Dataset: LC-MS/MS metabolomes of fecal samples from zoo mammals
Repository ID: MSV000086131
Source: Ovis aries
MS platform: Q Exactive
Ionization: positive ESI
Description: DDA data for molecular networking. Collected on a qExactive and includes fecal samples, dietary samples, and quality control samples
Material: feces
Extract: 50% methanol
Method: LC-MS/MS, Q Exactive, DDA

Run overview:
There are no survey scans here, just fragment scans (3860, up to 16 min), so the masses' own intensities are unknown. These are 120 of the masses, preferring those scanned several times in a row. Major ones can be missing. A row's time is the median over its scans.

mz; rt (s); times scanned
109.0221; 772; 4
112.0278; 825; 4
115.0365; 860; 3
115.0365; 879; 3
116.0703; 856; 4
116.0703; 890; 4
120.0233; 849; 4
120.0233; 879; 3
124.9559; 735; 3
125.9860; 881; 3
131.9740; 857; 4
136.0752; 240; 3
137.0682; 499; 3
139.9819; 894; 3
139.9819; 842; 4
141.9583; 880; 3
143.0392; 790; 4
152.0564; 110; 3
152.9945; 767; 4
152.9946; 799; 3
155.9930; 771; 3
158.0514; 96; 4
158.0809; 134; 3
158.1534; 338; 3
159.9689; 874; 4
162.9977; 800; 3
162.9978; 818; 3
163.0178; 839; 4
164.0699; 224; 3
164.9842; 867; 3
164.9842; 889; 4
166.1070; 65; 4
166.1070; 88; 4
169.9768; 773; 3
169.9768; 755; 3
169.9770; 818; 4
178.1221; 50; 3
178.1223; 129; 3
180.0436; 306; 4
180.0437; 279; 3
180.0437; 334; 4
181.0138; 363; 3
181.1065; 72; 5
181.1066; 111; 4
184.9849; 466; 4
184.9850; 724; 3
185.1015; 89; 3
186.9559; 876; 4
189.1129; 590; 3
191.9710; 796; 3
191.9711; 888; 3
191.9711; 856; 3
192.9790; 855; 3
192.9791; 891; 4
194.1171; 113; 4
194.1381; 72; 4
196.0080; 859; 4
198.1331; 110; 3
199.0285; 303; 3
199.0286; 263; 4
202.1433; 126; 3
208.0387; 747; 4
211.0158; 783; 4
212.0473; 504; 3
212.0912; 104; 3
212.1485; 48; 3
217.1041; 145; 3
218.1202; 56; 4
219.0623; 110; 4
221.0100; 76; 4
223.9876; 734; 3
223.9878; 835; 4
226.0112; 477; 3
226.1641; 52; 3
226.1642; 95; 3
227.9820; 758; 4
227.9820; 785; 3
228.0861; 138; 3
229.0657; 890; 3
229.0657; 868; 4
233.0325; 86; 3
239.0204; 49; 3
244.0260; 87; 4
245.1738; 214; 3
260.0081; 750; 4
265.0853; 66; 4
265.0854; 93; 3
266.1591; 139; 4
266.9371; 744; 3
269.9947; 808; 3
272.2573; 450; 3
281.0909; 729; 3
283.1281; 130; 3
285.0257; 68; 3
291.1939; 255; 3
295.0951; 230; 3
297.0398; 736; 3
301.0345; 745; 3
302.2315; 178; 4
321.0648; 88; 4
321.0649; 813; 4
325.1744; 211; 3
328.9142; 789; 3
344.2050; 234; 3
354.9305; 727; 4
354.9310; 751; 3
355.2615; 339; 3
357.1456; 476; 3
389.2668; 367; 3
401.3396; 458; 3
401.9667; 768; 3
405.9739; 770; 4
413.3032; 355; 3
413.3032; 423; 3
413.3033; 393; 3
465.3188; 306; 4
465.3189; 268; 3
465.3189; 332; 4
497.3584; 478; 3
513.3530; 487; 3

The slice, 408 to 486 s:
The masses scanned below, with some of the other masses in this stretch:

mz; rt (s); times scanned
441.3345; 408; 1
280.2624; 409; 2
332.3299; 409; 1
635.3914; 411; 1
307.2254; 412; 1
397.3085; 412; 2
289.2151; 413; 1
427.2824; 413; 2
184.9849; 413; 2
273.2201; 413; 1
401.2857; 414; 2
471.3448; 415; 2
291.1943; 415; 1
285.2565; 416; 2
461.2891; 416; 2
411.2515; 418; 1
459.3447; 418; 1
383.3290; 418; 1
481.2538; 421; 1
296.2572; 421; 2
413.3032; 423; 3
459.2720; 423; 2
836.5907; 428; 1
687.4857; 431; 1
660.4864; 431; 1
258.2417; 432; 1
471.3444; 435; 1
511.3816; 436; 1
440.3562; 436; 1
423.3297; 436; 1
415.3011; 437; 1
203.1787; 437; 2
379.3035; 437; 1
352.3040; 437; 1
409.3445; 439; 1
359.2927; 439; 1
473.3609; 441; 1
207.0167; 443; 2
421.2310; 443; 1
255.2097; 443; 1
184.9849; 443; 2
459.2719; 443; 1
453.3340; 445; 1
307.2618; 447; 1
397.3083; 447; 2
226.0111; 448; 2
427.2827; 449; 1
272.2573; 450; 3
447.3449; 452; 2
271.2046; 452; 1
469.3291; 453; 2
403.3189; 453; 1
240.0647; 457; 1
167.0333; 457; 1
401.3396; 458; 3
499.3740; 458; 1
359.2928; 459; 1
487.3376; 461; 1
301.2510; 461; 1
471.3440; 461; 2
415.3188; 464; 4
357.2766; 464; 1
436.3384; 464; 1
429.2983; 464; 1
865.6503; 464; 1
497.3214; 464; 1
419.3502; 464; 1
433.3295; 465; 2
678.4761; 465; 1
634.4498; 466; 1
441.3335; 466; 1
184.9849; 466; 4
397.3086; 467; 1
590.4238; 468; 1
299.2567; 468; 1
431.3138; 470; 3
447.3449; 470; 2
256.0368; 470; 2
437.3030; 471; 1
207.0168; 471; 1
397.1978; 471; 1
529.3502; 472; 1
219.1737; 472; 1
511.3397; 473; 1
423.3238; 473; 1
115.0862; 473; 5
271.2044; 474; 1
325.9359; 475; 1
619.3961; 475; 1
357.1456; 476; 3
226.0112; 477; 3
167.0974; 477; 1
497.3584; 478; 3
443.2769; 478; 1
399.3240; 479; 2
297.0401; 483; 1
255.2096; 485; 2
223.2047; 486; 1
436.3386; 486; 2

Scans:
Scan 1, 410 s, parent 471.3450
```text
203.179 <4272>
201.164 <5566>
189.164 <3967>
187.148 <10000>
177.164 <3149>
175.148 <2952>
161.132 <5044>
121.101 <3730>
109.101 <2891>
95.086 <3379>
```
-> Composition C30H47O4+; not identified further. Likely class: Prenol lipids.
Peaks: 95.086 = C7H11+; 109.101 = C8H13+; 121.101 = C9H13+; 161.132 = C12H17+; 175.148 = C13H19+; 177.164 = C13H21+; 187.148 = C14H19+; 189.164 = C14H21+; 201.164 = C15H21+; 203.179 = C15H23+

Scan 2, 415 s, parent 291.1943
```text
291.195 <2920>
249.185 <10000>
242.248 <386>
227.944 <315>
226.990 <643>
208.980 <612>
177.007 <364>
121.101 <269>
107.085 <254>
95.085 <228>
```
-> Composition C18H27O3+; not identified further. This scan alone may not settle the call.
Peaks: 249.185 = C16H25O2+ loss of C2H2O; 291.195 = C18H27O3+ precursor

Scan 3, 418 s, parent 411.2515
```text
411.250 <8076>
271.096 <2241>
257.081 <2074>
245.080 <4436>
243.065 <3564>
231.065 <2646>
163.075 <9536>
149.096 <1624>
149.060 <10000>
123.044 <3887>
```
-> C26H35O4+; most likely C26H34O4 as [M+H]+. No structure assigned.
Peaks: 123.044 = C7H7O2+; 149.060 = C9H9O2+; 149.096 = C10H13O+; 163.075 = C10H11O2+; 231.065 = C13H11O4+ loss of C13H24; 243.065 = C14H11O4+ loss of C12H24; 245.080 = C14H13O4+ loss of C12H22; 257.081 = C15H13O4+ loss of C11H22; 271.096 = C16H15O4+ loss of C10H20; 411.250 = C26H35O4+ precursor

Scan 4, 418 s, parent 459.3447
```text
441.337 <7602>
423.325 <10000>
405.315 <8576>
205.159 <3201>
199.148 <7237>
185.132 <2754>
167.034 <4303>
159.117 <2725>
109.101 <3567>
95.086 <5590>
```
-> C29H47O4+; most likely C29H46O4 as [M+H]+. No structure assigned.
Peaks: 95.086 = C7H11+; 109.101 = C8H13+; 159.117 = C12H15+; 167.034 = C8H7O4+; 185.132 = C14H17+; 199.148 = C15H19+; 205.159 = C14H21O+; 405.315 = C29H41O+ loss of 3 H2O; 423.325 = C29H43O2+ loss of 2 H2O; 441.337 = C29H45O3+ loss of H2O

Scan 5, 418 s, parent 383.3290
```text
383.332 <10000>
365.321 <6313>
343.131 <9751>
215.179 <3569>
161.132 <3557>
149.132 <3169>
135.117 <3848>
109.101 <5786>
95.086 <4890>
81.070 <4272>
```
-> Composition C27H43O+; not identified further. Likely class: Steroids and steroid derivatives.
Peaks: 81.070 = C6H9+; 95.086 = C7H11+; 109.101 = C8H13+; 135.117 = C10H15+; 149.132 = C11H17+; 161.132 = C12H17+; 215.179 = C16H23+ loss of C11H20O; 365.321 = C27H41+ loss of H2O; 383.332 = C27H43O+ precursor

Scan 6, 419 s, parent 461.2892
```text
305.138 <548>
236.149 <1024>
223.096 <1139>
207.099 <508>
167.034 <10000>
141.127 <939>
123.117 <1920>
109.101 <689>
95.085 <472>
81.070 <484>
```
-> Best ion formula, uncertain: C27H41O6+. This scan alone may not settle the call.
Peaks: 81.070 = C6H9+; 95.085 = C7H11+; 109.101 = C8H13+; 123.117 = C9H15+; 141.127 = C9H17O+; 167.034 = C8H7O4+; 223.096 = C12H15O4+; 305.138 = C17H21O5+ loss of C10H20O

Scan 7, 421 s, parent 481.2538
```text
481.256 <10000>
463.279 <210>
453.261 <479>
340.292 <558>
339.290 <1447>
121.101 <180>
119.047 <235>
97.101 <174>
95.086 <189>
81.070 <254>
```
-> Composition C27H38NaO6+; not identified further. This ion alone may not settle the call.

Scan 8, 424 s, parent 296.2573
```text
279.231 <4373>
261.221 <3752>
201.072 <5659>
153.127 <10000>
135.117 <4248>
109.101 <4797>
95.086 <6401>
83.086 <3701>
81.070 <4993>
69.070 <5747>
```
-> Composition C18H34NO2+; not identified further. This scan alone may not settle the call.
Peaks: 69.070 = C5H9+; 81.070 = C6H9+; 83.086 = C6H11+; 95.086 = C7H11+; 109.101 = C8H13+ loss of C10H21NO2; 135.117 = C10H15+ loss of C8H19NO2; 153.127 = C10H17O+ loss of C8H17NO; 261.221 = C18H29O+ loss of H2O + NH3; 279.231 = C18H31O2+ loss of NH3

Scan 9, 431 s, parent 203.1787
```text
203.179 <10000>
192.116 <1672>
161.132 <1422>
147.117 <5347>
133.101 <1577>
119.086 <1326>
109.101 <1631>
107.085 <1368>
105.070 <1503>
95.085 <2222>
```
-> Composition C15H23+; not identified further.
Peaks: 95.085 = C7H11+ loss of C8H12; 105.070 = C8H9+ loss of C7H14; 107.085 = C8H11+ loss of C7H12; 109.101 = C8H13+ loss of C7H10; 119.086 = C9H11+ loss of C6H12; 133.101 = C10H13+ loss of C5H10; 147.117 = C11H15+ loss of C4H8; 161.132 = C12H17+ loss of C3H6; 203.179 = C15H23+ precursor

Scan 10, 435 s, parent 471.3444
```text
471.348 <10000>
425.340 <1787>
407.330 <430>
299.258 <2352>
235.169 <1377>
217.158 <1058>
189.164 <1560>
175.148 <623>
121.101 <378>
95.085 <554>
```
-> Likely enoxolone, CC1(C(=O)O)CCC2(C)CCC3(C)C(=CC(=O)C4C5(C)CCC(O)C(C)(C)C5CCC43C)C2C1 (C30H46O4, [M+H]+). Likely class: Prenol lipids.
Structure candidates for C30H46O4 [M+H]+, most likely first: enoxolone, CC1(C(=O)O)CCC2(C)CCC3(C)C(=CC(=O)C4C5(C)CCC(O)C(C)(C)C5CCC43C)C2C1 84%; other 16%
Peaks: 95.085 = C7H11+; 121.101 = C9H13+; 175.148 = C13H19+; 189.164 = C14H21+; 217.158 = C15H21O+; 235.169 = C15H23O2+; 299.258 = C18H35O3+ loss of C12H12O; 407.330 = C29H43O+ loss of CH2O2 + H2O; 425.340 = C29H45O2+ loss of CH2O2; 471.348 = C30H47O4+ precursor

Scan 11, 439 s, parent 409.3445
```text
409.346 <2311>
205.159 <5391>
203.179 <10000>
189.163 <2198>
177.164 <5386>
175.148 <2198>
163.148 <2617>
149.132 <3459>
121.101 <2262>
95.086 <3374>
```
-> Composition C29H45O+; not identified further. Likely class: Prenol lipids.
Peaks: 95.086 = C7H11+; 121.101 = C9H13+; 149.132 = C11H17+; 163.148 = C12H19+; 175.148 = C13H19+; 177.164 = C13H21+; 189.163 = C14H21+; 203.179 = C15H23+; 205.159 = C14H21O+; 409.346 = C29H45O+ precursor

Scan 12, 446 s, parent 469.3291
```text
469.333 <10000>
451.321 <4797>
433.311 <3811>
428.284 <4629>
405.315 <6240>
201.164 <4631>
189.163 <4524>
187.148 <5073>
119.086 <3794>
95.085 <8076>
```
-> Level 3: related to the [M+H]+ ion of a known compound, C=C(C)C1CCC2(C(=O)O)CCC3(C)C(CCC4C5(C)CCC(=O)C(C)(C)C5C(O)CC43C)C12, with -H2 (-2.0157 Da). Formula C30H44O4, [M+H]+. Treat the relationship as a lead only.
Peaks: 95.085 = C7H11+; 119.086 = C9H11+; 187.148 = C14H19+; 189.163 = C14H21+; 201.164 = C15H21+; 405.315 = C29H41O+ loss of CH2O2 + H2O; 433.311 = C30H41O2+ loss of 2 H2O; 451.321 = C30H43O3+ loss of H2O; 469.333 = C30H45O4+ precursor

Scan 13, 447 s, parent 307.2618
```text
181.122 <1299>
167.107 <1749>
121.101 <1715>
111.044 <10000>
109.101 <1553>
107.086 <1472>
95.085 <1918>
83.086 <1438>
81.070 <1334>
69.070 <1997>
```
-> Composition C20H35O2+; not identified further.
Peaks: 69.070 = C5H9+; 81.070 = C6H9+; 83.086 = C6H11+; 95.085 = C7H11+; 107.086 = C8H11+; 109.101 = C8H13+ loss of C12H22O2; 111.044 = C6H7O2+ loss of C14H28; 121.101 = C9H13+ loss of C11H22O2; 167.107 = C10H15O2+ loss of C10H20; 181.122 = C11H17O2+ loss of C9H18

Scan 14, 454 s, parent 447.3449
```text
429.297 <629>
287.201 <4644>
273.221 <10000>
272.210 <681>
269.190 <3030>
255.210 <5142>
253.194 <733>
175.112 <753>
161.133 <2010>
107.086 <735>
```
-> Best ion formula, uncertain: C28H47O4+.
Peaks: 107.086 = C8H11+; 161.133 = C12H17+; 175.112 = C12H15O+; 255.210 = C19H27+ loss of C9H20O4; 273.221 = C19H29O+ loss of C9H18O3; 287.201 = C19H27O2+ loss of C9H20O2

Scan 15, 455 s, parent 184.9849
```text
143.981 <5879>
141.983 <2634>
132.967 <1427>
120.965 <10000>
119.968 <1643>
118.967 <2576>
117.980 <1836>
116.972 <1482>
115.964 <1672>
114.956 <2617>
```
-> Likely inorganic or metal-containing ion.

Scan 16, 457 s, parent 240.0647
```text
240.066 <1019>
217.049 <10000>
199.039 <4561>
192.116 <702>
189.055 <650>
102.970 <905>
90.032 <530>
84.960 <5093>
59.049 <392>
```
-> Likely calcium adduct ion: CaC8H14N3O3+.

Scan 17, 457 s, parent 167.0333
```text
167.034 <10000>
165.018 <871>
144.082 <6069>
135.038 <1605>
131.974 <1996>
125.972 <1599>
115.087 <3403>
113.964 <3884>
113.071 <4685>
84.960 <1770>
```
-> Best ion formula, uncertain: C8H7O4+. This ion alone may not settle the call. Some main peaks are unassigned, so the spectrum may be mixed.

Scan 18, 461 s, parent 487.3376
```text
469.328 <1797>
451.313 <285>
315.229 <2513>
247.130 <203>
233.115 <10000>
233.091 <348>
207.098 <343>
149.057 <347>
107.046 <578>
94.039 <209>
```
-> Formula candidates: C28H48NaO5+ 0.29. Precursor loses H2O to 469.328.

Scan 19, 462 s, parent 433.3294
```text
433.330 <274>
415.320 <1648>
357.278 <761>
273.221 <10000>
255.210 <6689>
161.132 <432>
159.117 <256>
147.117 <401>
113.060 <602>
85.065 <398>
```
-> Composition C27H45O4+; not identified further.
Peaks: 113.060 = C6H9O2+; 147.117 = C11H15+; 161.132 = C12H17+; 255.210 = C19H27+ loss of C8H18O4; 273.221 = C19H29O+ loss of C8H16O3; 357.278 = C24H37O2+ loss of C3H8O2; 415.320 = C27H43O3+ loss of H2O; 433.330 = C27H45O4+ precursor

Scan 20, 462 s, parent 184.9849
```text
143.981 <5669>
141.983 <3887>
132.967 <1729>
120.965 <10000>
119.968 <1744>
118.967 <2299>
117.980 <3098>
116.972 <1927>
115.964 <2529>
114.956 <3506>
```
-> Likely inorganic or metal-containing ion.

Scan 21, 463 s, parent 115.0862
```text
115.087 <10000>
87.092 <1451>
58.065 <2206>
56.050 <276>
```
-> C5H11N2O+; most likely C5H10N2O as [M+H]+. No structure assigned.
Structure candidates for C5H10N2O [M+H]+, most likely first: 1,3-Dimethyl-2-imidazolidinone, CN1CCN(C)C1=O 34%; 1-methylpiperazin-2-one, CN1CCNCC1=O 7%; other 59%
Peaks: 56.050 = C3H6N+ loss of C2H5NO; 58.065 = C3H8N+ loss of C2H3NO; 87.092 = C4H11N2+ loss of CO; 115.087 = C5H11N2O+ precursor

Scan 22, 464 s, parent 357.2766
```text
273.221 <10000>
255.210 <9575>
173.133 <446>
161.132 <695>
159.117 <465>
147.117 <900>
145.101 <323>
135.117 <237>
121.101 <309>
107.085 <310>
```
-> Composition C24H37O2+; not identified further. Likely class: Steroids and steroid derivatives.
Structure candidates, most likely first: 3-(Tetrahydro-2H-pyran-2-yloxy)androst-5-en-17-ol, CC12CCC(OC3CCCCO3)CC1=CCC1C2CCC2(C)C(O)CCC12 as [M+H-H2O]+ 4%; CC12CCC(OC3=CCCC3)CC1=CCC1C2CCC2(C)C(O)CCC12 as [M+H]+ (in silico) 4%; CC12CCC3C(CCC4=CCCCC43CO)C1CCC2OC1=CCCC1 as [M+H]+ 3%; other 89%
Peaks: 147.117 = C11H15+; 159.117 = C12H15+ loss of C12H22O2; 161.132 = C12H17+ loss of C12H20O2; 173.133 = C13H17+ loss of C11H20O2; 255.210 = C19H27+ loss of C5H10O2; 273.221 = C19H29O+ loss of C5H8O

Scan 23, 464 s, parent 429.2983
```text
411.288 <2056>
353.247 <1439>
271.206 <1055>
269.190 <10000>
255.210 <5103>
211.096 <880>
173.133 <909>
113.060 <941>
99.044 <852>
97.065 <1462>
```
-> Composition C27H41O4+; not identified further.
Peaks: 97.065 = C6H9O+; 99.044 = C5H7O2+; 113.060 = C6H9O2+; 173.133 = C13H17+; 211.096 = C11H15O4+; 255.210 = C19H27+ loss of C8H14O4; 269.190 = C19H25O+ loss of C8H16O3; 271.206 = C19H27O+ loss of C8H14O3; 353.247 = C24H33O2+ loss of C3H8O2; 411.288 = C27H39O3+ loss of H2O

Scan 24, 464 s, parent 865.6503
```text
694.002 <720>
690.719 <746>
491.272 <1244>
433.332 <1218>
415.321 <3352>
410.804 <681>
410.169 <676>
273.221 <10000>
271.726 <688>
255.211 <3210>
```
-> Best ion formula, uncertain: C54H89O8+. This ion alone may not settle the call.
Peaks: 255.211 = C19H27+; 273.221 = C19H29O+; 415.321 = C27H43O3+; 433.332 = C27H45O4+

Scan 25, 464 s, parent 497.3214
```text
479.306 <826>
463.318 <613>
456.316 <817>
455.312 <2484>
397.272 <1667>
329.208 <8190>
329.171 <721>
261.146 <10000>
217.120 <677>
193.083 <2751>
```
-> Best ion formula, uncertain: C29H46NaO5+. This ion alone may not settle the call.
Peaks: 193.083 = C9H14NaO3+; 217.120 = C12H18NaO2+; 261.146 = C14H22NaO3+; 329.171 = C18H26NaO4+ loss of C11H20O; 329.208 = C19H30NaO3+ loss of C10H16O2; 397.272 = C24H38NaO3+ loss of C5H8O2; 455.312 = C27H44NaO4+ loss of C2H2O

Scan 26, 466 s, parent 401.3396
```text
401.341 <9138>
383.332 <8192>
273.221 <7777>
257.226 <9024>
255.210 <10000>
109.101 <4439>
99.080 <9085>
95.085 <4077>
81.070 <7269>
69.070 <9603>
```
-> Composition C27H45O2+; not identified further.
Peaks: 69.070 = C5H9+; 81.070 = C6H9+; 95.085 = C7H11+; 99.080 = C6H11O+; 109.101 = C8H13+; 255.210 = C19H27+ loss of C8H18O2; 257.226 = C19H29+ loss of C8H16O2; 273.221 = C19H29O+ loss of C8H16O; 383.332 = C27H43O+ loss of H2O; 401.341 = C27H45O2+ precursor

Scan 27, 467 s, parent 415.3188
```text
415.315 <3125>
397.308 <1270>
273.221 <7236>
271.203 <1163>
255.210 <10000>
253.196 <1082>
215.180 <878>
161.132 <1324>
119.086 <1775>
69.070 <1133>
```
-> Level 3: related to the [M+H]+ ion of Tigogenin, CC1CCC2(OC1)OC1CC3C4CCC5CC(O)CCC5(C)C4CCC3(C)C1C2C, with -H2 (-2.0157 Da). That gives C27H42O3 ([M+H]+). The link is tentative.
Peaks: 69.070 = C5H9+; 119.086 = C9H11+; 161.132 = C12H17+; 253.196 = C19H25+ loss of C8H18O3; 255.210 = C19H27+ loss of C8H16O3; 273.221 = C19H29O+ loss of C8H14O2

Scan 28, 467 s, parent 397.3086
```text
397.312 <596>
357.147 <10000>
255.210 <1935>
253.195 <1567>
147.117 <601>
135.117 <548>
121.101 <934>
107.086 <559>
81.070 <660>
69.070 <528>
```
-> Composition C27H41O2+; not identified further. This scan alone may not settle the call. Some main peaks are unassigned, so the spectrum may be mixed.

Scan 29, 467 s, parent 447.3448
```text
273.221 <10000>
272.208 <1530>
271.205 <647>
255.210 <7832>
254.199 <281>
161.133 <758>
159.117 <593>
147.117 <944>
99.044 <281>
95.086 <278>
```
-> C28H47O4+; most likely C28H46O4 as [M+H]+. No structure assigned.
Structure candidates for C28H46O4 [M+H]+, most likely first: CC1C2C(CC3C4CCC5CC(O)CCC5(C)C4CCC32C)OC12CCC(C)(CO)CO2 (in silico) 14%; COC1CCC2(C)C(CCC3C2CCC2(C)C3CC3OC4(OCC(C)CC4O)C(C)C32)C1 7%; COCC1C2C(CC3C4CC(O)C5CCCCC5(C)C4CCC32C)OC12CCC(C)CO2 5%; COCC1C2C(CC3C4CCC5(O)CCCCC5(C)C4CCC32C)OC12CCC(C)CO2 3%; other 71%
Peaks: 147.117 = C11H15+; 159.117 = C12H15+; 161.133 = C12H17+; 255.210 = C19H27+ loss of C9H20O4; 271.205 = C19H27O+ loss of C9H20O3; 273.221 = C19H29O+ loss of C9H18O3

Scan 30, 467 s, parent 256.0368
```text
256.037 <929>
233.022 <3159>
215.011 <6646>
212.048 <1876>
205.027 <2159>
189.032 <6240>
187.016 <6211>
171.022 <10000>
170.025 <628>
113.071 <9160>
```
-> Formula candidates: C9H10N3O4S+ 0.09. Precursor loses CO2 to 212.048. Low-mass fragments fit 113.071 C5H9N2O+.

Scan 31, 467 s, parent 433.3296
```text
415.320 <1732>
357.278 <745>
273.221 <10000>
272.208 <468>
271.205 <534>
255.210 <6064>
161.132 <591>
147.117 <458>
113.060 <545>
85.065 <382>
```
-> C27H45O4+; most likely C27H44O4 as [M+H]+. No structure assigned.
Peaks: 113.060 = C6H9O2+; 147.117 = C11H15+; 161.132 = C12H17+; 255.210 = C19H27+ loss of C8H18O4; 271.205 = C19H27O+ loss of C8H18O3; 273.221 = C19H29O+ loss of C8H16O3; 357.278 = C24H37O2+ loss of C3H8O2; 415.320 = C27H43O3+ loss of H2O

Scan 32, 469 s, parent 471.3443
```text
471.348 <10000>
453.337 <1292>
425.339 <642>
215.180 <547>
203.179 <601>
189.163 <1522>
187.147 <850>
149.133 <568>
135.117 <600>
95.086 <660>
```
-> C30H47O4+; most likely C30H46O4 as [M+H]+. No structure assigned.
Structure candidates for C30H46O4 [M+H]+, most likely first: Gypsogenin, CC1(C)CCC2(C(=O)O)CCC3(C)C(=CCC4C5(C)CCC(O)C(C)(C=O)C5CCC43C)C2C1 19%; CC1CCC2(C(=O)O)CCC3(C=O)C(=CCC4C5(C)CCC(O)C(C)(C)C5CCC43C)C2C1C 9%; Zizyberanalic acid, C=C(C)C1CCC2(C(=O)O)CCC3(C)C(CCC4C5(C)C(C=O)C(O)C(C)(C)C5CCC43C)C12 9%; Lantic acid, CC1CCC2(C(=O)O)CCC3(C)C(=CCC4C56CCC(O)(OC5)C(C)(C)C6CCC43C)C2C1C 7%; Lantanolic acid, CC1(C)CCC2(C(=O)O)CCC3(C)C(=CCC4C56CCC(O)(OC5)C(C)(C)C6CCC43C)C2C1 3%; other 53%
Peaks: 95.086 = C7H11+; 135.117 = C10H15+; 149.133 = C11H17+; 187.147 = C14H19+; 189.163 = C14H21+; 203.179 = C15H23+; 215.180 = C16H23+; 453.337 = C30H45O3+ loss of H2O; 471.348 = C30H47O4+ precursor

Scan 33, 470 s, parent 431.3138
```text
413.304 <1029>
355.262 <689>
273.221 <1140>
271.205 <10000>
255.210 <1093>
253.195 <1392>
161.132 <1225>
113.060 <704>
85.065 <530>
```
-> Composition C27H43O4+; not identified further. Likely class: Steroids and steroid derivatives.
Peaks: 85.065 = C5H9O+; 113.060 = C6H9O2+; 161.132 = C12H17+; 253.195 = C19H25+ loss of C8H18O4; 255.210 = C19H27+ loss of C8H16O4; 271.205 = C19H27O+ loss of C8H16O3; 273.221 = C19H29O+ loss of C8H14O3; 355.262 = C24H35O2+ loss of C3H8O2; 413.304 = C27H41O3+ loss of H2O

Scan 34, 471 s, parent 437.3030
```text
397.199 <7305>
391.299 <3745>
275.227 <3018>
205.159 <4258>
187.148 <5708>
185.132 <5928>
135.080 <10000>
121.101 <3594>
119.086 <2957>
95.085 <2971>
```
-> Composition C29H41O3+; not identified further.
Peaks: 95.085 = C7H11+; 119.086 = C9H11+; 121.101 = C9H13+; 135.080 = C9H11O+; 185.132 = C14H17+; 187.148 = C14H19+; 205.159 = C14H21O+; 391.299 = C28H39O+ loss of CH2O2

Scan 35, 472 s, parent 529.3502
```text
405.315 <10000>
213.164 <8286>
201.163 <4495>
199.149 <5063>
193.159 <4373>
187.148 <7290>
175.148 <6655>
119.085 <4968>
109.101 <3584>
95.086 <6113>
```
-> Composition C32H49O6+; not identified further.
Peaks: 95.086 = C7H11+; 109.101 = C8H13+; 119.085 = C9H11+; 175.148 = C13H19+; 187.148 = C14H19+; 193.159 = C13H21O+; 199.149 = C15H19+; 201.163 = C15H21+; 213.164 = C16H21+; 405.315 = C29H41O+ loss of C3H8O5

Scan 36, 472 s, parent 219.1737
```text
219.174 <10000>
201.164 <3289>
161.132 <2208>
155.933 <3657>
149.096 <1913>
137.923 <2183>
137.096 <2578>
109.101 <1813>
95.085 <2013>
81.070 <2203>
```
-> Composition C15H23O+; not identified further.
Peaks: 81.070 = C6H9+ loss of C9H14O; 95.085 = C7H11+ loss of C8H12O; 109.101 = C8H13+ loss of C7H10O; 137.096 = C9H13O+ loss of C6H10; 149.096 = C10H13O+ loss of C5H10; 161.132 = C12H17+ loss of C3H6O; 201.164 = C15H21+ loss of H2O; 219.174 = C15H23O+ precursor

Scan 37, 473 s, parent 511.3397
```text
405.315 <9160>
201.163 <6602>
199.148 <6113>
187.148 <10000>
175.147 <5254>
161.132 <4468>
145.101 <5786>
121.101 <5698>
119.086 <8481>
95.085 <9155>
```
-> Best ion formula, uncertain: C32H47O5+.
Peaks: 95.085 = C7H11+; 119.086 = C9H11+; 121.101 = C9H13+; 145.101 = C11H13+; 161.132 = C12H17+; 175.147 = C13H19+; 187.148 = C14H19+; 199.148 = C15H19+; 201.163 = C15H21+; 405.315 = C29H41O+ loss of C3H6O4

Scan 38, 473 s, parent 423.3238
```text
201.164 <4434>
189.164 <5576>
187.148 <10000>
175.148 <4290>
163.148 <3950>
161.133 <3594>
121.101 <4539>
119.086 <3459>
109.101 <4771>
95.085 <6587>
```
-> Composition C29H43O2+; not identified further.
Peaks: 95.085 = C7H11+; 109.101 = C8H13+; 119.086 = C9H11+; 121.101 = C9H13+; 161.133 = C12H17+; 163.148 = C12H19+; 175.148 = C13H19+; 187.148 = C14H19+; 189.164 = C14H21+; 201.164 = C15H21+

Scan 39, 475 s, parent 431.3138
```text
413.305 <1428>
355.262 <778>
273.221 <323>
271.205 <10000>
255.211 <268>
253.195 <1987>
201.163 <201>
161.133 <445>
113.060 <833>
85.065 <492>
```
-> Composition C27H43O4+; not identified further. Likely class: Steroids and steroid derivatives.
Peaks: 85.065 = C5H9O+; 113.060 = C6H9O2+; 161.133 = C12H17+; 253.195 = C19H25+ loss of C8H18O4; 271.205 = C19H27O+ loss of C8H16O3; 355.262 = C24H35O2+ loss of C3H8O2; 413.305 = C27H41O3+ loss of H2O

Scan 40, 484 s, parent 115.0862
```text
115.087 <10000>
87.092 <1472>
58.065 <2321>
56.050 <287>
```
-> C5H11N2O+; most likely C5H10N2O as [M+H]+. No structure assigned.
Structure candidates for C5H10N2O [M+H]+, most likely first: 1,3-Dimethyl-2-imidazolidinone, CN1CCN(C)C1=O 34%; 1-methylpiperazin-2-one, CN1CCNCC1=O 7%; other 59%
Peaks: 56.050 = C3H6N+ loss of C2H5NO; 58.065 = C3H8N+ loss of C2H3NO; 87.092 = C4H11N2+ loss of CO; 115.087 = C5H11N2O+ precursor

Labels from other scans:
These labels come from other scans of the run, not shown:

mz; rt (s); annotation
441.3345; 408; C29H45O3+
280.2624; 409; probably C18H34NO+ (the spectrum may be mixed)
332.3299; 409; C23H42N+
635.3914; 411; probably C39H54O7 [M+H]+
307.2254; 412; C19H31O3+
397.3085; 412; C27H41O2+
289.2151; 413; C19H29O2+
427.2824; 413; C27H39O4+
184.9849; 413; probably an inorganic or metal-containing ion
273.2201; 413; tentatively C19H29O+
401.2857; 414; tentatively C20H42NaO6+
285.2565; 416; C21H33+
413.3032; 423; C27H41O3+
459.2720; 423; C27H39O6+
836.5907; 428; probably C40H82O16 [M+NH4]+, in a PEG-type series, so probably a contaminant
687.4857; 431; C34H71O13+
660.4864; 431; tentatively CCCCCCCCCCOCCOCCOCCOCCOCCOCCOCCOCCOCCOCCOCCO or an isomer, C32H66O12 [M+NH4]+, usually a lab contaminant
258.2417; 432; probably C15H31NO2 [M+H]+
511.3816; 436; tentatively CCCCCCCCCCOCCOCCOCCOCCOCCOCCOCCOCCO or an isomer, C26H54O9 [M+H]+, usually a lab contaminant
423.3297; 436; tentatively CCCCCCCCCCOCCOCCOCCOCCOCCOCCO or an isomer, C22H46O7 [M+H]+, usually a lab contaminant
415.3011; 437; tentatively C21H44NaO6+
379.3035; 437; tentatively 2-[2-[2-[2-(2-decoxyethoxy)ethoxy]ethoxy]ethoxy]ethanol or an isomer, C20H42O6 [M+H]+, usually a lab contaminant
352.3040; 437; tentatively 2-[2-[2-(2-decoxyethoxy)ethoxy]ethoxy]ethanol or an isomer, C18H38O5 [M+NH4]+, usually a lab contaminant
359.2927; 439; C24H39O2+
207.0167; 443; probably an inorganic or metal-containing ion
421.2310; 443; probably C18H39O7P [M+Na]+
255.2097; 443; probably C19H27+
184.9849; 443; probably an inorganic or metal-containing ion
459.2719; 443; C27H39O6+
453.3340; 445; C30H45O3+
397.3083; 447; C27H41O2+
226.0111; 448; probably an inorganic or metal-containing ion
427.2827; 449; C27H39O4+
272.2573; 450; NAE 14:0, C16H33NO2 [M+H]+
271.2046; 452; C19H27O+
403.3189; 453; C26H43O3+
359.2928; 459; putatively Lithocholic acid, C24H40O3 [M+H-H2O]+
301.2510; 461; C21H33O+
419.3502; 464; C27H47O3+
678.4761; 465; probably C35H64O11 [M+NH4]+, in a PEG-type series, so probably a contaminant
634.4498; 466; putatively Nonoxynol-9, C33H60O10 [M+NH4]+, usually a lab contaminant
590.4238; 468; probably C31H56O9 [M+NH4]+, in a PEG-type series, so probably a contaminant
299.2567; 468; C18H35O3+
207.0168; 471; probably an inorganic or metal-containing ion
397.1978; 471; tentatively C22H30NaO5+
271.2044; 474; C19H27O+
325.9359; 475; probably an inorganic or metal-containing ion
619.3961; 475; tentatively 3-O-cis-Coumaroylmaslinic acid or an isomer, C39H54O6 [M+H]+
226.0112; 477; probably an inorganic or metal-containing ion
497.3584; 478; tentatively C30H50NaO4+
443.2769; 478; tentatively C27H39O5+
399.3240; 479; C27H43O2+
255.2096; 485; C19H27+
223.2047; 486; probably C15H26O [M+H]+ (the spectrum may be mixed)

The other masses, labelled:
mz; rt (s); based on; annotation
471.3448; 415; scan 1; C30H47O4+
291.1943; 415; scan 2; probably C18H27O3+
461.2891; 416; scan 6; tentatively C27H41O6+
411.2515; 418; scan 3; probably C26H34O4 [M+H]+
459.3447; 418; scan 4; probably C29H46O4 [M+H]+
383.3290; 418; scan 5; C27H43O+
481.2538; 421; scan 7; probably C27H38NaO6+
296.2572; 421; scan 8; probably C18H34NO2+
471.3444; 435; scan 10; likely enoxolone, C30H46O4 [M+H]+
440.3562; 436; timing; probably [M+NH4]+ of the molecule that gives 423.3297 (tentatively CCCCCCCCCCOCCOCCOCCOCCOCCOCCO or an isomer), usually a lab contaminant
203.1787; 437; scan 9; C15H23+
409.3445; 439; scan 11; C29H45O+
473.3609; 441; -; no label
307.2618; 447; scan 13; C20H35O2+
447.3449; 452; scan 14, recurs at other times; tentatively C28H47O4+ (perhaps background, or a peak's tail)
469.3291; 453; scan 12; probably C30H44O4 [M+H]+
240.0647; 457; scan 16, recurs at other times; probably a calcium adduct ion (perhaps background, or a peak's tail)
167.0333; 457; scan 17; tentatively C8H7O4+ (the spectrum may be mixed)
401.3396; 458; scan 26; C27H45O2+
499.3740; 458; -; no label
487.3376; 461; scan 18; no label
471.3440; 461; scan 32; probably C30H46O4 [M+H]+
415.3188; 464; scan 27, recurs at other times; probably C27H42O3 [M+H]+ (perhaps background, or a peak's tail)
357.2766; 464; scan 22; C24H37O2+
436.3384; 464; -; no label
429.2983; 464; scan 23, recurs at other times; C27H41O4+ (perhaps background, or a peak's tail)
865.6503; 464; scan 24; tentatively C54H89O8+
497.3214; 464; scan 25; tentatively C29H46NaO5+
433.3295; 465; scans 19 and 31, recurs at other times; probably C27H44O4 [M+H]+ (perhaps background, or a peak's tail)
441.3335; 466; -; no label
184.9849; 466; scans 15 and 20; probably an inorganic or metal-containing ion
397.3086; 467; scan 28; probably C27H41O2+ (the spectrum may be mixed)
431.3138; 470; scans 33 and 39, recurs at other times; C27H43O4+ (perhaps background, or a peak's tail)
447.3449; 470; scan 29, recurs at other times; probably C28H46O4 [M+H]+ (perhaps background, or a peak's tail)
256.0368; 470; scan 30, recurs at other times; no label (perhaps background, or a peak's tail)
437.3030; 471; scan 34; C29H41O3+
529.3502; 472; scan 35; C32H49O6+
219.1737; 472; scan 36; C15H23O+
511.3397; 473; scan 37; tentatively C32H47O5+
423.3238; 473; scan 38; C29H43O2+
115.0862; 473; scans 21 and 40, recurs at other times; probably C5H10N2O [M+H]+ (perhaps background, or a peak's tail)
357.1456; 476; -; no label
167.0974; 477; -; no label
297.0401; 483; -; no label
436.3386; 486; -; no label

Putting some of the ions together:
- At 436 s, 2 masses probably come from one molecule, tentatively CCCCCCCCCCOCCOCCOCCOCCOCCOCCO or an isomer (C22H46O7), usually a lab contaminant: 423.3297 [M+H]+ and 440.3562 [M+NH4]+.